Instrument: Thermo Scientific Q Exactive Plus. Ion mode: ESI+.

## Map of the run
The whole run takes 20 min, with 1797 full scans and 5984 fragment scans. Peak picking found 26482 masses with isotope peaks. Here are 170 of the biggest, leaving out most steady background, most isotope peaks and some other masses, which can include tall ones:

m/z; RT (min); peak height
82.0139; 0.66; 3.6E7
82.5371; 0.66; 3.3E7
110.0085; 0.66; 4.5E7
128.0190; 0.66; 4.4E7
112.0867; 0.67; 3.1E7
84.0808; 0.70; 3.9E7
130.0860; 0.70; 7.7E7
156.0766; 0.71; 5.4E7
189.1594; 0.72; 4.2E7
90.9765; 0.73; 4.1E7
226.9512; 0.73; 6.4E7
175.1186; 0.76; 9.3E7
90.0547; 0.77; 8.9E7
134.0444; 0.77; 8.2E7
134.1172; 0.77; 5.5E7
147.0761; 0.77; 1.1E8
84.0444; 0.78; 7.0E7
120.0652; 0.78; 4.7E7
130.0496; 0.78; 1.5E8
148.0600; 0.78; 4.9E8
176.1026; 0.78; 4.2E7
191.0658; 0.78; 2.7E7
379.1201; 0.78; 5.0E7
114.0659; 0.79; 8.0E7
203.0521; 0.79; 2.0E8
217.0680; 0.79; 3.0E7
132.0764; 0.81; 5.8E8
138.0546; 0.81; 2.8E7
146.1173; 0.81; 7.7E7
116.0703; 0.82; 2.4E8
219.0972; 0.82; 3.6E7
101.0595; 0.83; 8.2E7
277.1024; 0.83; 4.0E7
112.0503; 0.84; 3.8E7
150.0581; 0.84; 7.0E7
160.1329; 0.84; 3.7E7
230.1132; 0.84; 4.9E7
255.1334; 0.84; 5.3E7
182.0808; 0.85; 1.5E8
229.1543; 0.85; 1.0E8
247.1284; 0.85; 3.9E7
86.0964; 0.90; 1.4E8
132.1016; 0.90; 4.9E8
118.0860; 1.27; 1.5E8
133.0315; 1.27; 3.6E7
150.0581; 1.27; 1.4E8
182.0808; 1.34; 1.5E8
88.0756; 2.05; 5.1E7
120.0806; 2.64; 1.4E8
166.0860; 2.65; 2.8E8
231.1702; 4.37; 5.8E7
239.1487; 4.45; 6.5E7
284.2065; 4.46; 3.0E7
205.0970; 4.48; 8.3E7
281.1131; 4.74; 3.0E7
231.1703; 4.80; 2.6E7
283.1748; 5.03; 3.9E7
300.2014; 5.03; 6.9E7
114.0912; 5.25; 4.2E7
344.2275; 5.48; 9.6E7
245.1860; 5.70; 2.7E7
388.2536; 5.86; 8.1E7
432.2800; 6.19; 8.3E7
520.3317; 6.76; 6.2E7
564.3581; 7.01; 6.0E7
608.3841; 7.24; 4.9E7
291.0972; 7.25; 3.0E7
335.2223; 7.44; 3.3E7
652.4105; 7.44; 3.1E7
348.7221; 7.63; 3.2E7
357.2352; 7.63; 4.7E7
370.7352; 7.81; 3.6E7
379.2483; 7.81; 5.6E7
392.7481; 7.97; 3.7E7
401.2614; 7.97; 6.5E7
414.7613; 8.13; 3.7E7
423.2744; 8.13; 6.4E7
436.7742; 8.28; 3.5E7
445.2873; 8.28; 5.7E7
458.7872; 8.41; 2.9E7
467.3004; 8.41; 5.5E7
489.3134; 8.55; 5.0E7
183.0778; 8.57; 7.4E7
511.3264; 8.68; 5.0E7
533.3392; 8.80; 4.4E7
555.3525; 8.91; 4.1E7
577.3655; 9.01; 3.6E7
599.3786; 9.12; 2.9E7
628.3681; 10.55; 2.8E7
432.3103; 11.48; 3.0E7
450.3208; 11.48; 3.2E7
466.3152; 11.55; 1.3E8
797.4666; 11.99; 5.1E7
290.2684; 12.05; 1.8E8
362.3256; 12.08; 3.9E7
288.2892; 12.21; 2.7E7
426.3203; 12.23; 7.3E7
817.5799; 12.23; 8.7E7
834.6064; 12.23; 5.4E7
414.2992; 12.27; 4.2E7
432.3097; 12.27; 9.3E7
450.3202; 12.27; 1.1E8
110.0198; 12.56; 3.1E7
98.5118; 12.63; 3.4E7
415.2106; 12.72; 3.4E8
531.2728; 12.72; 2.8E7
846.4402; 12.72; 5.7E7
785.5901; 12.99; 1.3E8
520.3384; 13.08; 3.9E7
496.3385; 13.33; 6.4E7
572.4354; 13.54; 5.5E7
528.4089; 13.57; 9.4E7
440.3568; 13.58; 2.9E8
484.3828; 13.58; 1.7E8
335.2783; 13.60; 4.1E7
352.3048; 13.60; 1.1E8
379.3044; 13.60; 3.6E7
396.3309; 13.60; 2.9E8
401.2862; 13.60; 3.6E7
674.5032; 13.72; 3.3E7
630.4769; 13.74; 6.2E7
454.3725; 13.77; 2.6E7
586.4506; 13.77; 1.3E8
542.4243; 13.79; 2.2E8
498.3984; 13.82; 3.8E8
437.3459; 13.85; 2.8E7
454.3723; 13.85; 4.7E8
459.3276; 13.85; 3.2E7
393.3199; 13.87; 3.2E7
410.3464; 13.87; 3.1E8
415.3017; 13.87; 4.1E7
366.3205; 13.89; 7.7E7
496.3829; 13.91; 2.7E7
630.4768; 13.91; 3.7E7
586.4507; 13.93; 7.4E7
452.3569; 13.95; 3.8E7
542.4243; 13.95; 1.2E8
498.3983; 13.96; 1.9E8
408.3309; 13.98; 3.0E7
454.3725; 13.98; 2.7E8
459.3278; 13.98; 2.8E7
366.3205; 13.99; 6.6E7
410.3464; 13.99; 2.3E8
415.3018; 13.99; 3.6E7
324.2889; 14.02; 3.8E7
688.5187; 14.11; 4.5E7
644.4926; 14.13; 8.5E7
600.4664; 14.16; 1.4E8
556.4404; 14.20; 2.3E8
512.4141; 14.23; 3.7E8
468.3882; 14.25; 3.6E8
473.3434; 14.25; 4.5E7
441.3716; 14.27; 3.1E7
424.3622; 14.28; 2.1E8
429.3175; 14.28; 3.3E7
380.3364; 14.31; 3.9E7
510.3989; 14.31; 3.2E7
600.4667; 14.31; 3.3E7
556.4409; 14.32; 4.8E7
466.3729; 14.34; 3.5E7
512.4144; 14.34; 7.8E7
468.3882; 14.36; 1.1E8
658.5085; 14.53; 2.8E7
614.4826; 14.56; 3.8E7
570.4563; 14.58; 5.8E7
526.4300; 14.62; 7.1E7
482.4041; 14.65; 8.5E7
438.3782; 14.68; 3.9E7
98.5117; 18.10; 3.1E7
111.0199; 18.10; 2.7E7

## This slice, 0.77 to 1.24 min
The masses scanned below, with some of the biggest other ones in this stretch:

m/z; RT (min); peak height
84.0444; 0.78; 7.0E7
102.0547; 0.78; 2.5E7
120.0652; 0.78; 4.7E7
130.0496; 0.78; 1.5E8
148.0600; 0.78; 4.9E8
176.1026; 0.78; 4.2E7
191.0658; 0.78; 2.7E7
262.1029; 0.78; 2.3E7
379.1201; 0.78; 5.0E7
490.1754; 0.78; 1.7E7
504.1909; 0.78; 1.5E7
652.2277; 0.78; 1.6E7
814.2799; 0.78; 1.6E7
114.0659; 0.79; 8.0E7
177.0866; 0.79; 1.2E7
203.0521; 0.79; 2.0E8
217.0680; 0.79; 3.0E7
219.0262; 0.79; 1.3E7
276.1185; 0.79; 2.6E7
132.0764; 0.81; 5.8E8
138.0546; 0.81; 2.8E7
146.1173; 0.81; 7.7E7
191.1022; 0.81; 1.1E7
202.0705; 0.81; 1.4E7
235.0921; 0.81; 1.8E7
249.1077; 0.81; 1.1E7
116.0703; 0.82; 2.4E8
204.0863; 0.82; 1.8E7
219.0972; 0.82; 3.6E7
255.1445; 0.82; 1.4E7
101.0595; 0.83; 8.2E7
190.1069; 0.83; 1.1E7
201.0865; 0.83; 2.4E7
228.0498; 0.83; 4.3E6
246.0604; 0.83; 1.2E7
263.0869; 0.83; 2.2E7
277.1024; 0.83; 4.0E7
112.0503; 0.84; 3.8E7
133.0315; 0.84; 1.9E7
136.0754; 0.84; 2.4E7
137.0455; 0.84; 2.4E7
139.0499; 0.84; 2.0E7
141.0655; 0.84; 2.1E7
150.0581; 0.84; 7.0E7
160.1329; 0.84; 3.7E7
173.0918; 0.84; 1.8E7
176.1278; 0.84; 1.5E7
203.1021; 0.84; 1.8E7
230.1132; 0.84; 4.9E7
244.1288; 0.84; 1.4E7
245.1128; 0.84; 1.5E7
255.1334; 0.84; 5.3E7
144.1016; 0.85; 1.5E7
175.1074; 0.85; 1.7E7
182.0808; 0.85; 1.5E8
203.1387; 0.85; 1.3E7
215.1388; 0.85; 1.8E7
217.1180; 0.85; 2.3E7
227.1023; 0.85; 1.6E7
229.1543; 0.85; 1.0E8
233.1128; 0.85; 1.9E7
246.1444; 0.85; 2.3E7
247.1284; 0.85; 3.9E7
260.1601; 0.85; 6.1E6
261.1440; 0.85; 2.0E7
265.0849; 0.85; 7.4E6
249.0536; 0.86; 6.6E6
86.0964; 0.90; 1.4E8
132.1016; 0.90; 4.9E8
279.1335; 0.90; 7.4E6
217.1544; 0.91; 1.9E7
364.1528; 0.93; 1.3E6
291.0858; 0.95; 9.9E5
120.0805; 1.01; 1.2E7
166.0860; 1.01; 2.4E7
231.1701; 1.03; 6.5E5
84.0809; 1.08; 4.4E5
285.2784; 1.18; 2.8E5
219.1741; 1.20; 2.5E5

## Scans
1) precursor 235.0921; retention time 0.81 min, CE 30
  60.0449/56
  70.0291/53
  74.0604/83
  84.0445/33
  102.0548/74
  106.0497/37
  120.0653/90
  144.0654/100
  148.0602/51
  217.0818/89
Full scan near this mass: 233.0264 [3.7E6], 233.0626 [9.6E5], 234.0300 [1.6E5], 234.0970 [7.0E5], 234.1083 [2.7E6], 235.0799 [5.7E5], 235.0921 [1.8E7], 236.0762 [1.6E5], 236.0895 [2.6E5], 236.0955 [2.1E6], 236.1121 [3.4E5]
[M+H]+ of C8H14N2O6; a weak lead is beta-aspartyl-threonine, CC(O)C(NC(=O)CC(N)C(=O)O)C(=O)O or something close to it. Confidence 0.50.
Chance of each structure for C8H14N2O6 [M+H]+: beta-aspartyl-threonine, CC(O)C(NC(=O)CC(N)C(=O)O)C(=O)O: 0.38; aspartylthreonine, CC(O)C(NC(=O)C(N)CC(=O)O)C(=O)O: 0.09; not listed: 0.53
Fragment ions: 60.0449: C2H6NO+; 70.0291: C3H4NO+; 74.0604: C3H8NO+; 84.0445: C4H6NO+; 102.0548: C4H8NO2+; 106.0497: C3H8NO3+; 120.0653: C4H10NO3+; 144.0654: C6H10NO3+ loss of C2H5NO3; 148.0602: C5H10NO4+ loss of C3H5NO2; 217.0818: C8H13N2O5+ loss of H2O

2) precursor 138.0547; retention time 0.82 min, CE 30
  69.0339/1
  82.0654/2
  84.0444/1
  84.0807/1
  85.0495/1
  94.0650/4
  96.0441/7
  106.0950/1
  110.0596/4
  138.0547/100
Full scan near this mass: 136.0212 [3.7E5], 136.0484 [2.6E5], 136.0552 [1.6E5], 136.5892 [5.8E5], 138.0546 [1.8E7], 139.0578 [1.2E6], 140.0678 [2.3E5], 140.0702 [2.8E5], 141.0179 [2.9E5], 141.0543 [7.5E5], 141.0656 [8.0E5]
The ion is C7H8NO2+. Possibly formed in the source. Confidence 1.00.
Fragment ions: 69.0339: C4H5O+ loss of C3H3NO; 82.0654: C5H8N+ loss of C2O2; 84.0444: C4H6NO+ loss of C3H2O; 94.0650: C6H8N+ loss of CO2; 96.0441: C5H6NO+ loss of C2H2O; 110.0596: C6H8NO+ loss of CO; 138.0547: C7H8NO2+ (precursor)

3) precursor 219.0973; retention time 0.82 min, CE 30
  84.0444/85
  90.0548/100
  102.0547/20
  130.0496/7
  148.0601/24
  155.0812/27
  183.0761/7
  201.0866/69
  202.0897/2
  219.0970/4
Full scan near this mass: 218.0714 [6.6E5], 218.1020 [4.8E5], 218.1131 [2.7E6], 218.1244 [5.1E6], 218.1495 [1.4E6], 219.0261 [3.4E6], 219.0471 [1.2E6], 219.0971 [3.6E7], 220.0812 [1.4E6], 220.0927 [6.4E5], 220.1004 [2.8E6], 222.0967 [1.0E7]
[M+H]+ of C8H14N2O5; a weak lead is r-glutamyl alanine, CC(NC(=O)C(N)CCC(=O)O)C(=O)O or something close to it. Confidence 0.68. Class: Carboxylic acids and derivatives.
Fragment ions: 84.0444: C4H6NO+; 90.0548: C3H8NO2+; 102.0547: C4H8NO2+; 130.0496: C5H8NO3+ loss of C3H7NO2; 148.0601: C5H10NO4+ loss of C3H5NO; 155.0812: C7H11N2O2+ loss of CH2O2 + H2O; 183.0761: C8H11N2O3+ loss of 2 H2O; 201.0866: C8H13N2O4+ loss of H2O; 219.0970: C8H15N2O5+ (precursor)

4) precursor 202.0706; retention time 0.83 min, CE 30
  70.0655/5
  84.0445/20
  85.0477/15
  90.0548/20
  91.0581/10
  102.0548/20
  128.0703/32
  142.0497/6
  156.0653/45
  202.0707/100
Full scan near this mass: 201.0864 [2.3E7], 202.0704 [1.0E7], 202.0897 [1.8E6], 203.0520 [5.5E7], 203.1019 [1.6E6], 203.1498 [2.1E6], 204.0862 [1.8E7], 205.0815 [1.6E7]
The ion is C8H12NO5+. Confidence 0.97.
Fragment ions: 70.0655: C4H8N+; 84.0445: C4H6NO+; 90.0548: C3H8NO2+; 102.0548: C4H8NO2+; 128.0703: C6H10NO2+ loss of C2H2O3; 142.0497: C6H8NO3+ loss of C2H4O2; 156.0653: C7H10NO3+ loss of CH2O2; 202.0707: C8H12NO5+ (precursor)

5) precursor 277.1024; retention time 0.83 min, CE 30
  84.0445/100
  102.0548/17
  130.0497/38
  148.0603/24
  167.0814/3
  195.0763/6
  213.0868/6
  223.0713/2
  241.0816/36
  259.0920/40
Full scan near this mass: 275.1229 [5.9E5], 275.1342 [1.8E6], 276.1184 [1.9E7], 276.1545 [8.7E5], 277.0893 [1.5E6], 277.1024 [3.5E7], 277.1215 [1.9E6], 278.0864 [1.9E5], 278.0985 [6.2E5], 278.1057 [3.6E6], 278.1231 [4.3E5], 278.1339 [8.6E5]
Likely formula C10H16N2O7 ([M+H]+, ion C10H17N2O7+). Confidence 0.94. Class: Carboxylic acids and derivatives.
Chance of each structure for C10H16N2O7 [M+H]+: Glu-glu, NC(CCC(=O)O)C(=O)NC(CCC(=O)O)C(=O)O: 0.19; .gamma.-Glutamyl-L-glutamic Acid, NC(CCC(=O)NC(CCC(=O)O)C(=O)O)C(=O)O: 0.04; not listed: 0.77
Fragment ions: 84.0445: C4H6NO+; 102.0548: C4H8NO2+; 130.0497: C5H8NO3+; 148.0603: C5H10NO4+; 195.0763: C9H11N2O3+; 213.0868: C9H13N2O4+ loss of CH2O2 + H2O; 241.0816: C10H13N2O5+ loss of 2 H2O; 259.0920: C10H15N2O6+ loss of H2O

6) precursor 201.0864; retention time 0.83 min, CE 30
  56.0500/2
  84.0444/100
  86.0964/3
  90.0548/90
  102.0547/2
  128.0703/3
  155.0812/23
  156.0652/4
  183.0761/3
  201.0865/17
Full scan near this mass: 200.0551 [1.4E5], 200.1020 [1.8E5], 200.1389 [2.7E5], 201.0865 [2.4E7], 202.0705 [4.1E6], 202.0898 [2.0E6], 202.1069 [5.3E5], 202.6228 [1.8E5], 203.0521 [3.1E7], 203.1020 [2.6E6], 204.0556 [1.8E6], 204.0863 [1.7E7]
Appears at about the same time as scan 3, and together they fit one molecule, C8H14N2O5, as [M+H]+ there and [M+H-H2O]+ here. So this ion is probably C8H13N2O4+.
Fragment ions: 56.0500: C3H6N+; 84.0444: C4H6NO+; 90.0548: C3H8NO2+; 128.0703: C6H10NO2+ loss of C2H3NO2; 155.0812: C7H11N2O2+ loss of CH2O2; 156.0652: C7H10NO3+ loss of CH3NO; 183.0761: C8H11N2O3+ loss of H2O; 201.0865: C8H13N2O4+ (precursor)

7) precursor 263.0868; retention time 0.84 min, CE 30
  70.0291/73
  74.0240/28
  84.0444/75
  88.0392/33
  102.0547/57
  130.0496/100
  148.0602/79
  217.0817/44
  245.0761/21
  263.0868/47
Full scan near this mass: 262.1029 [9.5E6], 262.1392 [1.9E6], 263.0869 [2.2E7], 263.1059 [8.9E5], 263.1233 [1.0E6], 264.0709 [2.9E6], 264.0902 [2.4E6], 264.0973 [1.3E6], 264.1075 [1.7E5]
Likely formula C9H14N2O7 ([M+H]+, ion C9H15N2O7+). Confidence 0.99.
Chance of each structure for C9H14N2O7 [M+H]+: beta-Asp-Glu, NC(CC(=O)NC(CCC(=O)O)C(=O)O)C(=O)O: 0.28; Asp-Glu, NC(CC(=O)O)C(=O)NC(CCC(=O)O)C(=O)O: 0.04; not listed: 0.68
Fragment ions: 70.0291: C3H4NO+; 74.0240: C2H4NO2+; 84.0444: C4H6NO+; 88.0392: C3H6NO2+; 102.0547: C4H8NO2+; 130.0496: C5H8NO3+; 148.0602: C5H10NO4+; 217.0817: C8H13N2O5+ loss of CH2O2; 245.0761: C9H13N2O6+ loss of H2O; 263.0868: C9H15N2O7+ (precursor)

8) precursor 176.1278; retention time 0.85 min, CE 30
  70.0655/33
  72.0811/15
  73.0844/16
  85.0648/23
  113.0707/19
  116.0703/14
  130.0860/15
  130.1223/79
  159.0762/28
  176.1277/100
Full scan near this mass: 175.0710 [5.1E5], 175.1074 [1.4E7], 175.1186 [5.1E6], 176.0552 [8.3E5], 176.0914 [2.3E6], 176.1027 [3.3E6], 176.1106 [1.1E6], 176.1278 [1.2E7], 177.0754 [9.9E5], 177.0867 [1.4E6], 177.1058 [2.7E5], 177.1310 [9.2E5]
[M+H]+ of C8H17NO3; best candidate, uncertain: 2-(1-hydroxypropan-2-ylamino)-3-methylbutanoic acid, CC(CO)NC(C(=O)O)C(C)C. Confidence 0.55.
Chance of each structure for C8H17NO3 [M+H]+: 2-(1-hydroxypropan-2-ylamino)-3-methylbutanoic acid, CC(CO)NC(C(=O)O)C(C)C: 0.55; 2-(1-hydroxypropan-2-ylamino)pentanoic acid, CCCC(NC(C)CO)C(=O)O: 0.07; 2-(2-hydroxyethylamino)-4-methylpentanoic acid, CC(C)CC(NCCO)C(=O)O: 0.06; not listed: 0.32
Fragment ions: 70.0655: C4H8N+; 72.0811: C4H10N+; 85.0648: C5H9O+ loss of C3H9NO2; 116.0703: C5H10NO2+ loss of C3H8O; 130.0860: C6H12NO2+ loss of C2H6O; 130.1223: C7H16NO+ loss of CH2O2; 176.1277: C8H18NO3+ (precursor)

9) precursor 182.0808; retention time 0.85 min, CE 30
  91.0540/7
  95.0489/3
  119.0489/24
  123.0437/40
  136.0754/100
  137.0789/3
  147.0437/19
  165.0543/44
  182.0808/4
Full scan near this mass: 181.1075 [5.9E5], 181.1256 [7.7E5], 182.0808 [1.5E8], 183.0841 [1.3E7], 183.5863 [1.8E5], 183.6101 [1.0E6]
Putatively Tyrosine (C9H11NO3, [M+H]+): NC(Cc1ccc(O)cc1)C(=O)O A positional isomer or stereoisomer could give the same spectrum. Belongs to Organic acids and derivatives > Carboxylic acids and derivatives.
Fragment ions: 91.0540: C7H7+ loss of C2H5NO3; 95.0489: C6H7O+ loss of C3H5NO2; 119.0489: C8H7O+ loss of CH5NO2; 123.0437: C7H7O2+ loss of C2H5NO; 136.0754: C8H10NO+ loss of CH2O2; 147.0437: C9H7O2+ loss of H2O + NH3; 165.0543: C9H9O3+ loss of NH3; 182.0808: C9H12NO3+ (precursor)

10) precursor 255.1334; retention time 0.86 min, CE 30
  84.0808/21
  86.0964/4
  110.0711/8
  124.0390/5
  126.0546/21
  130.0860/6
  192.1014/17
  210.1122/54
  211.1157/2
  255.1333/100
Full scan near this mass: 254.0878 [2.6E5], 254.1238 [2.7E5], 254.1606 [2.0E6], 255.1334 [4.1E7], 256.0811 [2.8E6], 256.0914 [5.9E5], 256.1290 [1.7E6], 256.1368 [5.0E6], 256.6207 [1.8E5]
Likely formula C12H18N2O4 ([M+H]+, ion C12H19N2O4+). Confidence 0.97. Class: Carboxylic acids and derivatives.
Fragment ions: 84.0808: C5H10N+; 86.0964: C5H12N+; 124.0390: C6H6NO2+; 126.0546: C6H8NO2+; 130.0860: C6H12NO2+; 192.1014: C11H14NO2+ loss of CH5NO2; 210.1122: C11H16NO3+ loss of CH3NO; 255.1333: C12H19N2O4+ (precursor)

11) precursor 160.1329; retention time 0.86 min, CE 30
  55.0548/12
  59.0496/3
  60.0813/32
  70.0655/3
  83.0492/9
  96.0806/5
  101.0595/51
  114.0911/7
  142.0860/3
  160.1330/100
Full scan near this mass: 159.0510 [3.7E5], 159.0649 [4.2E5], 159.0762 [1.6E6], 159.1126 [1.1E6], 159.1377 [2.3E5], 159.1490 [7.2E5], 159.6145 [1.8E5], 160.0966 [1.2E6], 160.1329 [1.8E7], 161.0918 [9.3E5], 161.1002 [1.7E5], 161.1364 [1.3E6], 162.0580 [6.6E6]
The ion is C8H18NO2+. Confidence 1.00.
Fragment ions: 55.0548: C4H7+; 59.0496: C3H7O+; 60.0813: C3H10N+; 70.0655: C4H8N+ loss of C4H10O2; 83.0492: C5H7O+; 96.0806: C6H10N+; 101.0595: C5H9O2+ loss of C3H9N; 114.0911: C6H12NO+ loss of C2H6O; 160.1330: C8H18NO2+ (precursor)

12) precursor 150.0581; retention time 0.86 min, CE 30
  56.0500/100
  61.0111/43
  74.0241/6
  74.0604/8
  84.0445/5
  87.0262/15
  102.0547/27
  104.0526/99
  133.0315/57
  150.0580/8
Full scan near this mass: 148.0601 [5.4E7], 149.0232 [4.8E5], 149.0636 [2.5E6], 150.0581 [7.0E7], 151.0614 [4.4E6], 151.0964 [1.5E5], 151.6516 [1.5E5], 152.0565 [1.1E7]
C5H11NO2S, seen as [M+H]+. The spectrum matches Methionine, CSCCC(N)C(=O)O (MSI level 2). A positional isomer or stereoisomer could give the same spectrum. Class: Organic acids and derivatives / Carboxylic acids and derivatives.
Fragment ions: 56.0500: C3H6N+ loss of C2H6O2S; 61.0111: C2H5S+ loss of C3H7NO2; 74.0241: C2H4NO2+ loss of C3H8S; 74.0604: C3H8NO+ loss of C2H4OS; 84.0445: C4H6NO+; 87.0262: C4H7S+ loss of CH5NO2; 102.0547: C4H8NO2+ loss of CH4S; 104.0526: C4H10NS+ loss of CH2O2; 133.0315: C5H9O2S+ loss of NH3; 150.0580: C5H12NO2S+ (precursor)

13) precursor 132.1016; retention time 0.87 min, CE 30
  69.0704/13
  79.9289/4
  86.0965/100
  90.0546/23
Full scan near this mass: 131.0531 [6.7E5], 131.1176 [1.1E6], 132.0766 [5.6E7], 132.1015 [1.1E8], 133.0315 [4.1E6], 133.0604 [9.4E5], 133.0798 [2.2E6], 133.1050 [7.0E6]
Likely formula C6H13NO2 ([M+H]+, ion C6H14NO2+). Confidence 0.97. Class: Carboxylic acids and derivatives.
Chance of each structure for C6H13NO2 [M+H]+: Leucine, CC(C)CC(N)C(=O)O: 0.27; Isoleucine, CCC(C)C(N)C(=O)O: 0.06; not listed: 0.67
Fragment ions: 69.0704: C5H9+ loss of CH5NO2; 86.0965: C5H12N+ loss of CH2O2; 90.0546: C3H8NO2+ loss of C3H6

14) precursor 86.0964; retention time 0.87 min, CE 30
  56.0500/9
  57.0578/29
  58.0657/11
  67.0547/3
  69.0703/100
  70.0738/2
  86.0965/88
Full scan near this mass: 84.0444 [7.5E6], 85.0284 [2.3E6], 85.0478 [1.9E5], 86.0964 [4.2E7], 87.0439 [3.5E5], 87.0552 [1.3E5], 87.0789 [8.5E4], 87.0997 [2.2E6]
The ion is C5H12N+. Confidence 1.00.
Fragment ions: 56.0500: C3H6N+ loss of C2H6; 58.0657: C3H8N+ loss of C2H4; 69.0703: C5H9+ loss of NH3; 86.0965: C5H12N+ (precursor)

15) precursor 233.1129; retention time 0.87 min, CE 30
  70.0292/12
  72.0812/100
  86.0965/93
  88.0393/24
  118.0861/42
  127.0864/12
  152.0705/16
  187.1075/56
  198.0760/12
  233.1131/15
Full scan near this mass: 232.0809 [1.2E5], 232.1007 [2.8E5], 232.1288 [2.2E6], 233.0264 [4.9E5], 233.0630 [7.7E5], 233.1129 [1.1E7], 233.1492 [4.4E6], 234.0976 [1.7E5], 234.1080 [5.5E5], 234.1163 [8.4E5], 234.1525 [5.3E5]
Likely formula C9H16N2O5 ([M+H]+, ion C9H17N2O5+). Confidence 0.98. Class: Carboxylic acids and derivatives.
Chance of each structure for C9H16N2O5 [M+H]+: Aspartyl-Valine, CC(C)C(NC(=O)C(N)CC(=O)O)C(=O)O: 0.18; not listed: 0.82
Fragment ions: 70.0292: C3H4NO+; 72.0812: C4H10N+; 86.0965: C5H12N+; 88.0393: C3H6NO2+; 118.0861: C5H12NO2+; 127.0864: C6H11N2O+; 152.0705: C8H10NO2+; 187.1075: C8H15N2O3+ loss of CH2O2; 198.0760: C9H12NO4+ loss of H2O + NH3; 233.1131: C9H17N2O5+ (precursor)

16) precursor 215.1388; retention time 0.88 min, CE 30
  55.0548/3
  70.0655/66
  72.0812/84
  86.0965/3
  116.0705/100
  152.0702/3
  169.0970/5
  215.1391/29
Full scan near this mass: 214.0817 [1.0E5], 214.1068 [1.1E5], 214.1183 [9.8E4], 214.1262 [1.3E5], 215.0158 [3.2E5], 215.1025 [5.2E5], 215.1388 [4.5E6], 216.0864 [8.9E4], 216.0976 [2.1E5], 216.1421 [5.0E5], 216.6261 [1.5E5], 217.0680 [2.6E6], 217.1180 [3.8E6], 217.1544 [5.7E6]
Valylproline, C10H18N2O3, [M+H]+, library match (level 2). SMILES CC(C)C(N)C(=O)N1CCCC1C(=O)O. Compound class: Organic acids and derivatives > Carboxylic acids and derivatives.
Fragment ions: 55.0548: C4H7+; 70.0655: C4H8N+ pyrrolinium (proline/pyrrolidine immonium); 72.0812: C4H10N+ valine immonium; 86.0965: C5H12N+; 116.0705: C5H10NO2+ (*N1CCCC1C(=O)O); 152.0702: C8H10NO2+; 215.1391: C10H19N2O3+ (precursor)

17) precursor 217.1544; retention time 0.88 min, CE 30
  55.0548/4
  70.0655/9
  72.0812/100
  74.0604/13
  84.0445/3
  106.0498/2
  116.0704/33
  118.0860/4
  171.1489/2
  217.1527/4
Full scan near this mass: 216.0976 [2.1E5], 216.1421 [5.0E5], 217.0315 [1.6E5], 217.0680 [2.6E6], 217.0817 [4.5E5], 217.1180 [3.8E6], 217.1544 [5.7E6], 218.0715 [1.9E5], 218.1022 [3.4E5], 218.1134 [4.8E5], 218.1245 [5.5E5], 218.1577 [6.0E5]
Likely formula C10H20N2O3 ([M+H]+, ion C10H21N2O3+). Confidence 0.96. Class: Carboxylic acids and derivatives.
Fragment ions: 55.0548: C4H7+; 70.0655: C4H8N+; 72.0812: C4H10N+; 74.0604: C3H8NO+; 116.0704: C5H10NO2+; 217.1527: C10H21N2O3+ (precursor)

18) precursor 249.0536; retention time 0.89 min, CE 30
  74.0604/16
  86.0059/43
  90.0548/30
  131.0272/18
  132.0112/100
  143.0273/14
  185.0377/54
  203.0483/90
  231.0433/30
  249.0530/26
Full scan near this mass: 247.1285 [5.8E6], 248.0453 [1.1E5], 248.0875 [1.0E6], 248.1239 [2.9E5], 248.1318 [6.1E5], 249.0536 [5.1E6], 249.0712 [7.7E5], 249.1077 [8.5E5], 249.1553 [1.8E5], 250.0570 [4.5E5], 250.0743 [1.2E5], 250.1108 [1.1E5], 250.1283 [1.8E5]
Likely formula C8H12N2O5S ([M+H]+, ion C8H13N2O5S+). Confidence 0.99. Class: Carboxylic acids and derivatives.
Fragment ions: 74.0604: C3H8NO+; 86.0059: C3H4NS+; 90.0548: C3H8NO2+; 131.0272: C4H7N2OS+; 132.0112: C4H6NO2S+; 143.0273: C5H7N2OS+; 185.0377: C7H9N2O2S+ loss of CH2O2 + H2O; 203.0483: C7H11N2O3S+ loss of CH2O2; 231.0433: C8H11N2O4S+ loss of H2O; 249.0530: C8H13N2O5S+ (precursor)

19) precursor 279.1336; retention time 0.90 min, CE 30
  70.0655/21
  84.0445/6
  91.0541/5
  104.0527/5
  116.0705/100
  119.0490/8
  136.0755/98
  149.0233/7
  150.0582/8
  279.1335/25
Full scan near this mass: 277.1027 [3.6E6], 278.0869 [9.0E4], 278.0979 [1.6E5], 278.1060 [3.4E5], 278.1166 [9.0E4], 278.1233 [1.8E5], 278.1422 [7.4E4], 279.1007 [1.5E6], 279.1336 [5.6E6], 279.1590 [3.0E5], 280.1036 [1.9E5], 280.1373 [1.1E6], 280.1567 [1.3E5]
Likely formula C14H18N2O4 ([M+H]+, ion C14H19N2O4+). Confidence 0.98. Class: Carboxylic acids and derivatives.
Fragment ions: 70.0655: C4H8N+; 84.0445: C4H6NO+; 91.0541: C7H7+; 116.0705: C5H10NO2+; 119.0490: C8H7O+; 136.0755: C8H10NO+; 149.0233: C8H5O3+; 279.1335: C14H19N2O4+ (precursor)

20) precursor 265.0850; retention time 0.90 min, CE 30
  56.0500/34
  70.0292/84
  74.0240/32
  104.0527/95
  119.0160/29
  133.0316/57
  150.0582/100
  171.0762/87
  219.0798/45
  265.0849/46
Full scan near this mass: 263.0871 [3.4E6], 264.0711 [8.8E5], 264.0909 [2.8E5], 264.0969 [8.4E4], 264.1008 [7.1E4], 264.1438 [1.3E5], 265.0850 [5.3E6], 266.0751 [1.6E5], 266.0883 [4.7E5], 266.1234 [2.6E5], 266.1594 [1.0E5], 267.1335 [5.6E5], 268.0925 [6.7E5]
[M+H]+ of C9H16N2O5S; a weak lead is CSCCC(NC(=O)CC(N)C(=O)O)C(=O)O or something close to it. Confidence 0.53.
Chance of each structure for C9H16N2O5S [M+H]+: CSCCC(NC(=O)CC(N)C(=O)O)C(=O)O: 0.46; not listed: 0.54
Fragment ions: 56.0500: C3H6N+; 70.0292: C3H4NO+; 74.0240: C2H4NO2+; 104.0527: C4H10NS+; 119.0160: C4H7O2S+; 133.0316: C5H9O2S+; 150.0582: C5H12NO2S+; 171.0762: C7H11N2O3+ loss of C2H6O2S; 219.0798: C8H15N2O3S+ loss of CH2O2; 265.0849: C9H17N2O5S+ (precursor)

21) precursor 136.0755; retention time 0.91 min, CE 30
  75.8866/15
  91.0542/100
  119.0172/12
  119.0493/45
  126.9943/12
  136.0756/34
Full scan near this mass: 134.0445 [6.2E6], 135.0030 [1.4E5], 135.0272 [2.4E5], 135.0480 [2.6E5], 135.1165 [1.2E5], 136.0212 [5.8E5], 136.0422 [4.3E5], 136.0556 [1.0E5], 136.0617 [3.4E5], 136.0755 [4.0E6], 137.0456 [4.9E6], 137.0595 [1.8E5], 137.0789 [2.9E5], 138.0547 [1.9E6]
Comes out with scan 9, whose fragments include this mass, so it may be a piece broken off in the ion source. From this scan alone: The ion is C8H10NO+. Possibly formed in the source. Confidence 1.00.
Fragment ions: 91.0542: C7H7+ loss of CH3NO; 119.0493: C8H7O+ loss of NH3; 136.0756: C8H10NO+ (precursor)

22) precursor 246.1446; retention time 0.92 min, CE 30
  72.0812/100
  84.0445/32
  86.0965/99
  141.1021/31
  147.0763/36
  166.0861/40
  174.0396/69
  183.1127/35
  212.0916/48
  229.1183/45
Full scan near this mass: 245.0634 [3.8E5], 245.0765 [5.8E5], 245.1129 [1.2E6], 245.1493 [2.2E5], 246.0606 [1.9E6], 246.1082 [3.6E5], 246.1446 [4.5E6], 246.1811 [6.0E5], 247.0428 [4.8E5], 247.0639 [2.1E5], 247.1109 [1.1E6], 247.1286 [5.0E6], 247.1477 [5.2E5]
Likely formula C10H19N3O4 ([M+H]+, ion C10H20N3O4+). Confidence 0.99. Class: Carboxylic acids and derivatives.
Fragment ions: 72.0812: C4H10N+; 84.0445: C4H6NO+; 86.0965: C5H12N+; 141.1021: C7H13N2O+; 147.0763: C5H11N2O3+ loss of C5H9NO; 166.0861: C9H12NO2+; 183.1127: C9H15N2O2+ loss of CH5NO2; 229.1183: C10H17N2O4+ loss of NH3

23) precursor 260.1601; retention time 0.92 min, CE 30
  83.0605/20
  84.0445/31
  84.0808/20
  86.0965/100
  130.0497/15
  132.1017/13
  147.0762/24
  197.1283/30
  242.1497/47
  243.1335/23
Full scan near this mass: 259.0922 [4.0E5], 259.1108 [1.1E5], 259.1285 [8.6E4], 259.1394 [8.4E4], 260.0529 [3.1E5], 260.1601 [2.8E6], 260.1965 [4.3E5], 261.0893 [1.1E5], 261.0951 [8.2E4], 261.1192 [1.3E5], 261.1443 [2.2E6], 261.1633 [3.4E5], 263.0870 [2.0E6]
Likely formula C11H21N3O4 ([M+H]+, ion C11H22N3O4+). Confidence 0.97. Class: Carboxylic acids and derivatives.
Chance of each structure for C11H21N3O4 [M+H]+: Gln-Ile, CCC(C)C(NC(=O)C(N)CCC(N)=O)C(=O)O: 0.13; Gln-Leu, CC(C)CC(NC(=O)C(N)CCC(N)=O)C(=O)O: 0.04; not listed: 0.83
Fragment ions: 83.0605: C4H7N2+; 84.0445: C4H6NO+; 84.0808: C5H10N+; 86.0965: C5H12N+; 130.0497: C5H8NO3+; 132.1017: C6H14NO2+; 147.0762: C5H11N2O3+; 197.1283: C10H17N2O2+ loss of CH5NO2; 242.1497: C11H20N3O3+ loss of H2O; 243.1335: C11H19N2O4+ loss of NH3

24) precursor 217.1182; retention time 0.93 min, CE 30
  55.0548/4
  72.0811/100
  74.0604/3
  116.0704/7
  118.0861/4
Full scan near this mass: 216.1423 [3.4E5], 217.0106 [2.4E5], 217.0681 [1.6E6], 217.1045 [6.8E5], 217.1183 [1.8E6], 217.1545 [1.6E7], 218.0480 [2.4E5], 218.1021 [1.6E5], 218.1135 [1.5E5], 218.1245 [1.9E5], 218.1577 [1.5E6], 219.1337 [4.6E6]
Likely formula C9H16N2O4 ([M+H]+, ion C9H17N2O4+). Confidence 0.95. Class: Carboxylic acids and derivatives.
Fragment ions: 55.0548: C4H7+; 72.0811: C4H10N+; 116.0704: C5H10NO2+; 118.0861: C5H12NO2+ loss of C4H5NO2

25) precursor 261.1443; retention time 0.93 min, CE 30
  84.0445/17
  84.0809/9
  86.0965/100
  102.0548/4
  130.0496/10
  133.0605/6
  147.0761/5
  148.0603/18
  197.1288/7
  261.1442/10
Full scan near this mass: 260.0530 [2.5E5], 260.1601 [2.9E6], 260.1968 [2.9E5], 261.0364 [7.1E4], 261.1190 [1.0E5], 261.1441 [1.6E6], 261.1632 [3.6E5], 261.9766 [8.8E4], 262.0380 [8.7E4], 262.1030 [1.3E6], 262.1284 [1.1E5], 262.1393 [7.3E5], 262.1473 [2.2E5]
Tentative: Leu-Glu (C11H20N2O5, [M+H]+), C(=O)(O)CCC(NC(=O)C(N)CC(C)C)C(=O)O, or a close isomer. (Carboxylic acids and derivatives).
Fragment ions: 84.0445: C4H6NO+; 84.0809: C5H10N+; 86.0965: C5H12N+; 102.0548: C4H8NO2+; 130.0496: C5H8NO3+; 147.0761: C5H11N2O3+; 148.0603: C5H10NO4+; 261.1442: C11H21N2O5+ (precursor)

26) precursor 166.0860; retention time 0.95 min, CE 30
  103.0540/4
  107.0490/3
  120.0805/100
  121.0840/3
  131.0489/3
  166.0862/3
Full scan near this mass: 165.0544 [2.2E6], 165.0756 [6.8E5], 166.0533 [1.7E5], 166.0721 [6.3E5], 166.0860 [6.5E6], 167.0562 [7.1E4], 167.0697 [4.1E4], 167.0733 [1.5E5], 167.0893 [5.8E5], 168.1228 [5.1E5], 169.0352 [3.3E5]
Putatively Phenylalanine (C9H11NO2, [M+H]+): NC(Cc1ccccc1)C(=O)O. Belongs to Carboxylic acids and derivatives.
Fragment ions: 103.0540: C8H7+ loss of CH5NO2; 107.0490: C7H7O+ loss of C2H5NO; 120.0805: C8H10N+ loss of CH2O2; 131.0489: C9H7O+ loss of H2O + NH3; 166.0862: C9H12NO2+ (precursor)

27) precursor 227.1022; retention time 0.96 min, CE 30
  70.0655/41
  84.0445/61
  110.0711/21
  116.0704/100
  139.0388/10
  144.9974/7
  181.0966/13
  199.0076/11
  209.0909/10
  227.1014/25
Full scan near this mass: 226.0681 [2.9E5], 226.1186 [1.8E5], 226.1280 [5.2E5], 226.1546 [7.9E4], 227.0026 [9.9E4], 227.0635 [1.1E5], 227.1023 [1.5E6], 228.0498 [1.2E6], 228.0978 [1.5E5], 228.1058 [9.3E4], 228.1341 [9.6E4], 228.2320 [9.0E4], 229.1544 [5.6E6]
Level 3: C10H14N2O4 | [M+H]+ | PyroGlu-Pro or isomer | O=C1CCC(C(=O)N2CCCC2C(=O)O)N1. Class: Organic acids and derivatives / Carboxylic acids and derivatives.
Fragment ions: 70.0655: C4H8N+; 84.0445: C4H6NO+; 116.0704: C5H10NO2+; 139.0388: C7H7O3+ loss of C3H8N2O; 181.0966: C9H13N2O2+ loss of CH2O2; 209.0909: C10H13N2O3+ loss of H2O; 227.1014: C10H15N2O4+ (precursor)

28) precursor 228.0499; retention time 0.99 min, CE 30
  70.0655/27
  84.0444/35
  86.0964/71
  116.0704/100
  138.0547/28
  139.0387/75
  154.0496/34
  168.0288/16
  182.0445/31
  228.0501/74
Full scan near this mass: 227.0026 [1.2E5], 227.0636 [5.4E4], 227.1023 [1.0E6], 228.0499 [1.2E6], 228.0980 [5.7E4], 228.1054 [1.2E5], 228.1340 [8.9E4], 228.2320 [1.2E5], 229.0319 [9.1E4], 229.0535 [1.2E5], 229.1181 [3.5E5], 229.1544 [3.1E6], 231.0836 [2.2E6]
The ion is C9H10NO6+. Confidence 0.97.
Fragment ions: 84.0444: C4H6NO+; 138.0547: C7H8NO2+ loss of C2H2O4; 139.0387: C7H7O3+ loss of C2H3NO3; 154.0496: C7H8NO3+ loss of C2H2O3; 168.0288: C7H6NO4+ loss of C2H4O2; 182.0445: C8H8NO4+ loss of CH2O2; 228.0501: C9H10NO6+ (precursor)

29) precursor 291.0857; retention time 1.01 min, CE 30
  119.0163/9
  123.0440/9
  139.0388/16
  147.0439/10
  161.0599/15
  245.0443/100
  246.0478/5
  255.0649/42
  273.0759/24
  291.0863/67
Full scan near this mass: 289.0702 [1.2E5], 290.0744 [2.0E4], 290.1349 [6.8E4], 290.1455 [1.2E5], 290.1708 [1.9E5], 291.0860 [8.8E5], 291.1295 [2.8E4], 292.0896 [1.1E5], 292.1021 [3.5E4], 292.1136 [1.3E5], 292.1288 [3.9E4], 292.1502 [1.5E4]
Likely formula C15H14O6 ([M+H]+, ion C15H15O6+). Confidence 0.95.
Chance of each structure for C15H14O6 [M+H]+: epicatechin, Oc1cc(O)c2c(c1)OC(c1ccc(O)c(O)c1)C(O)C2: 0.15; 3`,4,4`,5,7-Pentahydroxyflavan, Oc1cc(O)c2c(c1)OC(c1ccc(O)c(O)c1)CC2O: 0.06; Oc1cc(O)c(CC2OC2c2ccc(O)c(O)c2)c(O)c1: 0.05; not listed: 0.74
Fragment ions: 123.0440: C7H7O2+; 139.0388: C7H7O3+; 147.0439: C9H7O2+; 161.0599: C10H9O2+; 245.0443: C13H9O5+ loss of C2H6O; 255.0649: C15H11O4+ loss of 2 H2O; 273.0759: C15H13O5+ loss of H2O; 291.0863: C15H15O6+ (precursor)

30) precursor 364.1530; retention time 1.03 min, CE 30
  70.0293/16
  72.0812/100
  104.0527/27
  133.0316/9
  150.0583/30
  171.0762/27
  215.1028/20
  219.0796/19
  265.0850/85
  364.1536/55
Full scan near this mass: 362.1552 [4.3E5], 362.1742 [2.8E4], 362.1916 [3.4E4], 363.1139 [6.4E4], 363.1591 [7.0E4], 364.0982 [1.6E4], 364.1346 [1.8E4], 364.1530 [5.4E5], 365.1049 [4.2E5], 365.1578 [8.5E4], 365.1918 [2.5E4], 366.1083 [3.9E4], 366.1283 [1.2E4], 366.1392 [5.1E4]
[M+H]+ of C14H25N3O6S; a weak lead is Val-Asp-Met, CSCCC(NC(=O)C(CC(=O)O)NC(=O)C(N)C(C)C)C(=O)O or something close to it. Confidence 0.53. Class: Carboxylic acids and derivatives.
Chance of each structure for C14H25N3O6S [M+H]+: Val-Asp-Met, CSCCC(NC(=O)C(CC(=O)O)NC(=O)C(N)C(C)C)C(=O)O: 0.28; CSCCC(NC(=O)CC(NC(=O)C(N)C(C)C)C(=O)O)C(=O)O (in silico): 0.14; not listed: 0.58
Fragment ions: 70.0293: C3H4NO+; 72.0812: C4H10N+; 104.0527: C4H10NS+; 133.0316: C5H9O2S+; 150.0583: C5H12NO2S+; 171.0762: C7H11N2O3+; 215.1028: C9H15N2O4+; 219.0796: C8H15N2O3S+; 265.0850: C9H17N2O5S+ loss of C5H9NO; 364.1536: C14H26N3O6S+ (precursor)

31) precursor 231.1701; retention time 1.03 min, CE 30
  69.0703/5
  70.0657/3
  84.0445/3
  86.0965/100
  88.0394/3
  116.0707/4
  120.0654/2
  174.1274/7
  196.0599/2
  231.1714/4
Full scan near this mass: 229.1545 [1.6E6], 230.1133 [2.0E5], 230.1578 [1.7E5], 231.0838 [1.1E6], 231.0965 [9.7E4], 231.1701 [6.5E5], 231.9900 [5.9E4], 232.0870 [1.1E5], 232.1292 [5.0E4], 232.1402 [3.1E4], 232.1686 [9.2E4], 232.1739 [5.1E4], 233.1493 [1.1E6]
[M+H]+ of C11H22N2O3; a weak lead is H-Ile-Val-OH, CCC(C)C(N)C(=O)NC(C(=O)O)C(C)C or something close to it. Confidence 0.56. Class: Carboxylic acids and derivatives. The spectrum may be mixed.
Chance of each structure for C11H22N2O3 [M+H]+: H-Ile-Val-OH, CCC(C)C(N)C(=O)NC(C(=O)O)C(C)C: 0.26; Leucylvaline, CC(C)CC(N)C(=O)NC(C(=O)O)C(C)C: 0.06; not listed: 0.68
Fragment ions: 69.0703: C5H9+; 86.0965: C5H12N+; 231.1714: C11H23N2O3+ (precursor)

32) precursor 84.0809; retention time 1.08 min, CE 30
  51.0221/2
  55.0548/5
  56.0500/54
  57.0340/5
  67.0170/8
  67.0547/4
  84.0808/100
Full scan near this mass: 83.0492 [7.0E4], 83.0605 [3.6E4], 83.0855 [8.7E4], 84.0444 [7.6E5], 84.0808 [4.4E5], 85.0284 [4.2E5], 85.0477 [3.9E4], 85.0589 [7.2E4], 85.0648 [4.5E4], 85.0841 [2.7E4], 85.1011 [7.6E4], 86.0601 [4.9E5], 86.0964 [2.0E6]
The ion is C5H10N+. Possibly formed in the source. Confidence 1.00.
Fragment ions: 55.0548: C4H7+ loss of CH3N; 56.0500: C3H6N+ loss of C2H4; 67.0547: C5H7+ loss of NH3; 84.0808: C5H10N+ (precursor)

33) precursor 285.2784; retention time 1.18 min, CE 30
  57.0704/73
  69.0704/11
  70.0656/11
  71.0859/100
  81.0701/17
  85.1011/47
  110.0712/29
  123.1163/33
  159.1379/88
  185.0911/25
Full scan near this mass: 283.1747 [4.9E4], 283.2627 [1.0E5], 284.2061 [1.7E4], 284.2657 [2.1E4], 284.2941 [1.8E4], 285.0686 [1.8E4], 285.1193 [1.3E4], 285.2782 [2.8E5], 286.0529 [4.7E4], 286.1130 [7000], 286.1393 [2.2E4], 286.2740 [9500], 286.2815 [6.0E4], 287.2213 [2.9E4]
Formula only (level 4): C18H36O2, [M+H]+.
Fragment ions: 57.0704: C4H9+; 69.0704: C5H9+; 71.0859: C5H11+; 81.0701: C6H9+; 85.1011: C6H13+; 123.1163: C9H15+; 159.1379: C9H19O2+

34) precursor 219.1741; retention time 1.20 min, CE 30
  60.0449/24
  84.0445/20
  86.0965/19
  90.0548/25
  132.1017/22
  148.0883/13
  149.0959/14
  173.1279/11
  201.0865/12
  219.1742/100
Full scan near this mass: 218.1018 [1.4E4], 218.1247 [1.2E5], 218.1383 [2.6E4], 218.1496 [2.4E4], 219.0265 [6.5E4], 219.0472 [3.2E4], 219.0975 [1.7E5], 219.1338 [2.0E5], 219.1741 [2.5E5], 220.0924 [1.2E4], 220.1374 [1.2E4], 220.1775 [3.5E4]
Low-mass fragments fit 149.0959 C10H13O+. The spectrum may be mixed.

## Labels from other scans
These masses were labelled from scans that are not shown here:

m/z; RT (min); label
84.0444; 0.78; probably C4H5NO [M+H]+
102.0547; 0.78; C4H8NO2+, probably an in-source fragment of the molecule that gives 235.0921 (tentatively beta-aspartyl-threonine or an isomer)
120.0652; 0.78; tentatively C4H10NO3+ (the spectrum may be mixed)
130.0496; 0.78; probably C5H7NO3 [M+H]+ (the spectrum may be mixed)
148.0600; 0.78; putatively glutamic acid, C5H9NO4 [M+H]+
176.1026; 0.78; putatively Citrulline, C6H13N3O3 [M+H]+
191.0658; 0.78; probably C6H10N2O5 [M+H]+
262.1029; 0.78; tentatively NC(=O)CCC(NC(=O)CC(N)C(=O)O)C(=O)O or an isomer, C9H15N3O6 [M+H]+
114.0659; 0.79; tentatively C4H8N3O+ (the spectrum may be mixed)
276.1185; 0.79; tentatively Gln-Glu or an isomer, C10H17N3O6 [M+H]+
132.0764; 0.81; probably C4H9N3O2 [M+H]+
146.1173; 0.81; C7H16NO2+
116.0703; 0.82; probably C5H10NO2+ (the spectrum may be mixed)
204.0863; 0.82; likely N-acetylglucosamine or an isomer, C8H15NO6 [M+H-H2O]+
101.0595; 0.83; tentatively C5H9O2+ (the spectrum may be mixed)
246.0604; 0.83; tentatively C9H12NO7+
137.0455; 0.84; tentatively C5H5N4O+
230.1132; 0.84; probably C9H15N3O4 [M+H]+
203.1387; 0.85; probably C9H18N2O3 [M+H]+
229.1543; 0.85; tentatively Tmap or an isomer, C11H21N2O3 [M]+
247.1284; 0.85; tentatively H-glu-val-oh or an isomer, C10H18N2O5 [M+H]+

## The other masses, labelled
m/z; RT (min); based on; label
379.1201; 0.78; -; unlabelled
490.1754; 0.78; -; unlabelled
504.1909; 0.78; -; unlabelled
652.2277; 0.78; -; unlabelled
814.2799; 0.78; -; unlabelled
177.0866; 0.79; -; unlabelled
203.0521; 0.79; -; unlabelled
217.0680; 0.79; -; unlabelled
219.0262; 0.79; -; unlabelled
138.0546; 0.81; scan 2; C7H8NO2+
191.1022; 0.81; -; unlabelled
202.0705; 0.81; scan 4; C8H12NO5+
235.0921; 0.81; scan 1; tentatively beta-aspartyl-threonine or an isomer, C8H14N2O6 [M+H]+
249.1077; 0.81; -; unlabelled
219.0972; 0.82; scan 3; tentatively r-glutamyl alanine or an isomer, C8H14N2O5 [M+H]+
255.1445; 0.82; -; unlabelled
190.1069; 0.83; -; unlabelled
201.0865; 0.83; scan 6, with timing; probably [M+H-H2O]+ of the molecule that gives 219.0972 (tentatively r-glutamyl alanine or an isomer)
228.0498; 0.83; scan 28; C9H10NO6+
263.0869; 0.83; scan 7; probably C9H14N2O7 [M+H]+
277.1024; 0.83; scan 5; probably C10H16N2O7 [M+H]+
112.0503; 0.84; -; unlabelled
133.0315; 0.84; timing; probably [M+H-NH3]+ of the molecule that gives 150.0581 (putatively Methionine)
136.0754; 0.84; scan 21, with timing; C8H10NO+, probably an in-source fragment of the molecule that gives 182.0808 (putatively Tyrosine)
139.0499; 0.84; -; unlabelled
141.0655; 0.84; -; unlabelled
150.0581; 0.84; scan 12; putatively Methionine, C5H11NO2S [M+H]+
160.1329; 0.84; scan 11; C8H18NO2+
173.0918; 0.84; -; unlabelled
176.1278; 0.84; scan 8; tentatively 2-(1-hydroxypropan-2-ylamino)-3-methylbutanoic acid, C8H17NO3 [M+H]+
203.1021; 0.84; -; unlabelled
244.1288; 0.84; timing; probably [M+NH4]+ of the molecule that gives 227.1023 (tentatively PyroGlu-Pro or an isomer)
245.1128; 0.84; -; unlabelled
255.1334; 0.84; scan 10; probably C12H18N2O4 [M+H]+
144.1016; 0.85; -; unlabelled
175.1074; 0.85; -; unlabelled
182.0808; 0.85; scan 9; putatively Tyrosine, C9H11NO3 [M+H]+
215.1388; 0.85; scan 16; putatively Valylproline, C10H18N2O3 [M+H]+
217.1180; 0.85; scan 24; probably C9H16N2O4 [M+H]+
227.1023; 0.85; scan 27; tentatively PyroGlu-Pro or an isomer, C10H14N2O4 [M+H]+
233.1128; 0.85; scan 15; probably C9H16N2O5 [M+H]+
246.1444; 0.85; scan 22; probably C10H19N3O4 [M+H]+
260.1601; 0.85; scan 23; probably C11H21N3O4 [M+H]+
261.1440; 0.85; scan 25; tentatively Leu-Glu or an isomer, C11H20N2O5 [M+H]+
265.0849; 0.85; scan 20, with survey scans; probably an isotope peak of 263.0869, and not the ion that its scan alone suggests
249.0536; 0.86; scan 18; probably C8H12N2O5S [M+H]+
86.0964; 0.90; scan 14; C5H12N+
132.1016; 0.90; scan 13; probably C6H13NO2 [M+H]+
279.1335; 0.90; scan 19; probably C14H18N2O4 [M+H]+
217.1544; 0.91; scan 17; probably C10H20N2O3 [M+H]+
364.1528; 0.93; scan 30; tentatively Val-Asp-Met or an isomer, C14H25N3O6S [M+H]+
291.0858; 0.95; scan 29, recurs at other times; probably C15H14O6 [M+H]+ (perhaps background, or a peak's tail)
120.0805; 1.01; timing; probably an in-source fragment of the molecule that gives 166.0860 (putatively Phenylalanine)
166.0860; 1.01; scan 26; putatively Phenylalanine, C9H11NO2 [M+H]+
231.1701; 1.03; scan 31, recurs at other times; tentatively H-Ile-Val-OH or an isomer, C11H22N2O3 [M+H]+ (the spectrum may be mixed) (perhaps background, or a peak's tail)
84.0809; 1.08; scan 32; C5H10N+
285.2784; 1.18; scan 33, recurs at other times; probably C18H36O2 [M+H]+ (perhaps background, or a peak's tail)
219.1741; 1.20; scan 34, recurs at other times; unlabelled (perhaps background, or a peak's tail)

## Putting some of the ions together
- At 0.81 min, 2 masses probably come from one molecule, tentatively beta-aspartyl-threonine or an isomer (C8H14N2O6): 235.0921 [M+H]+ and 102.0547 fragment.
- At 0.82 min, 2 masses probably come from one molecule, tentatively r-glutamyl alanine or an isomer (C8H14N2O5): 219.0972 [M+H]+ and 201.0865 [M+H-H2O]+.
- At 0.84 min, 2 masses probably come from one molecule, putatively Methionine (C5H11NO2S): 150.0581 [M+H]+ and 133.0315 [M+H-NH3]+.
- At 0.85 min, 2 masses probably come from one molecule, putatively Tyrosine (C9H11NO3): 182.0808 [M+H]+ and 136.0754 fragment.
- At 0.85 min, 2 masses probably come from one molecule, tentatively PyroGlu-Pro or an isomer (C10H14N2O4): 227.1023 [M+H]+ and 244.1288 [M+NH4]+.
- At 1.01 min, 2 masses probably come from one molecule, putatively Phenylalanine (C9H11NO2): 166.0860 [M+H]+ and 120.0805 fragment.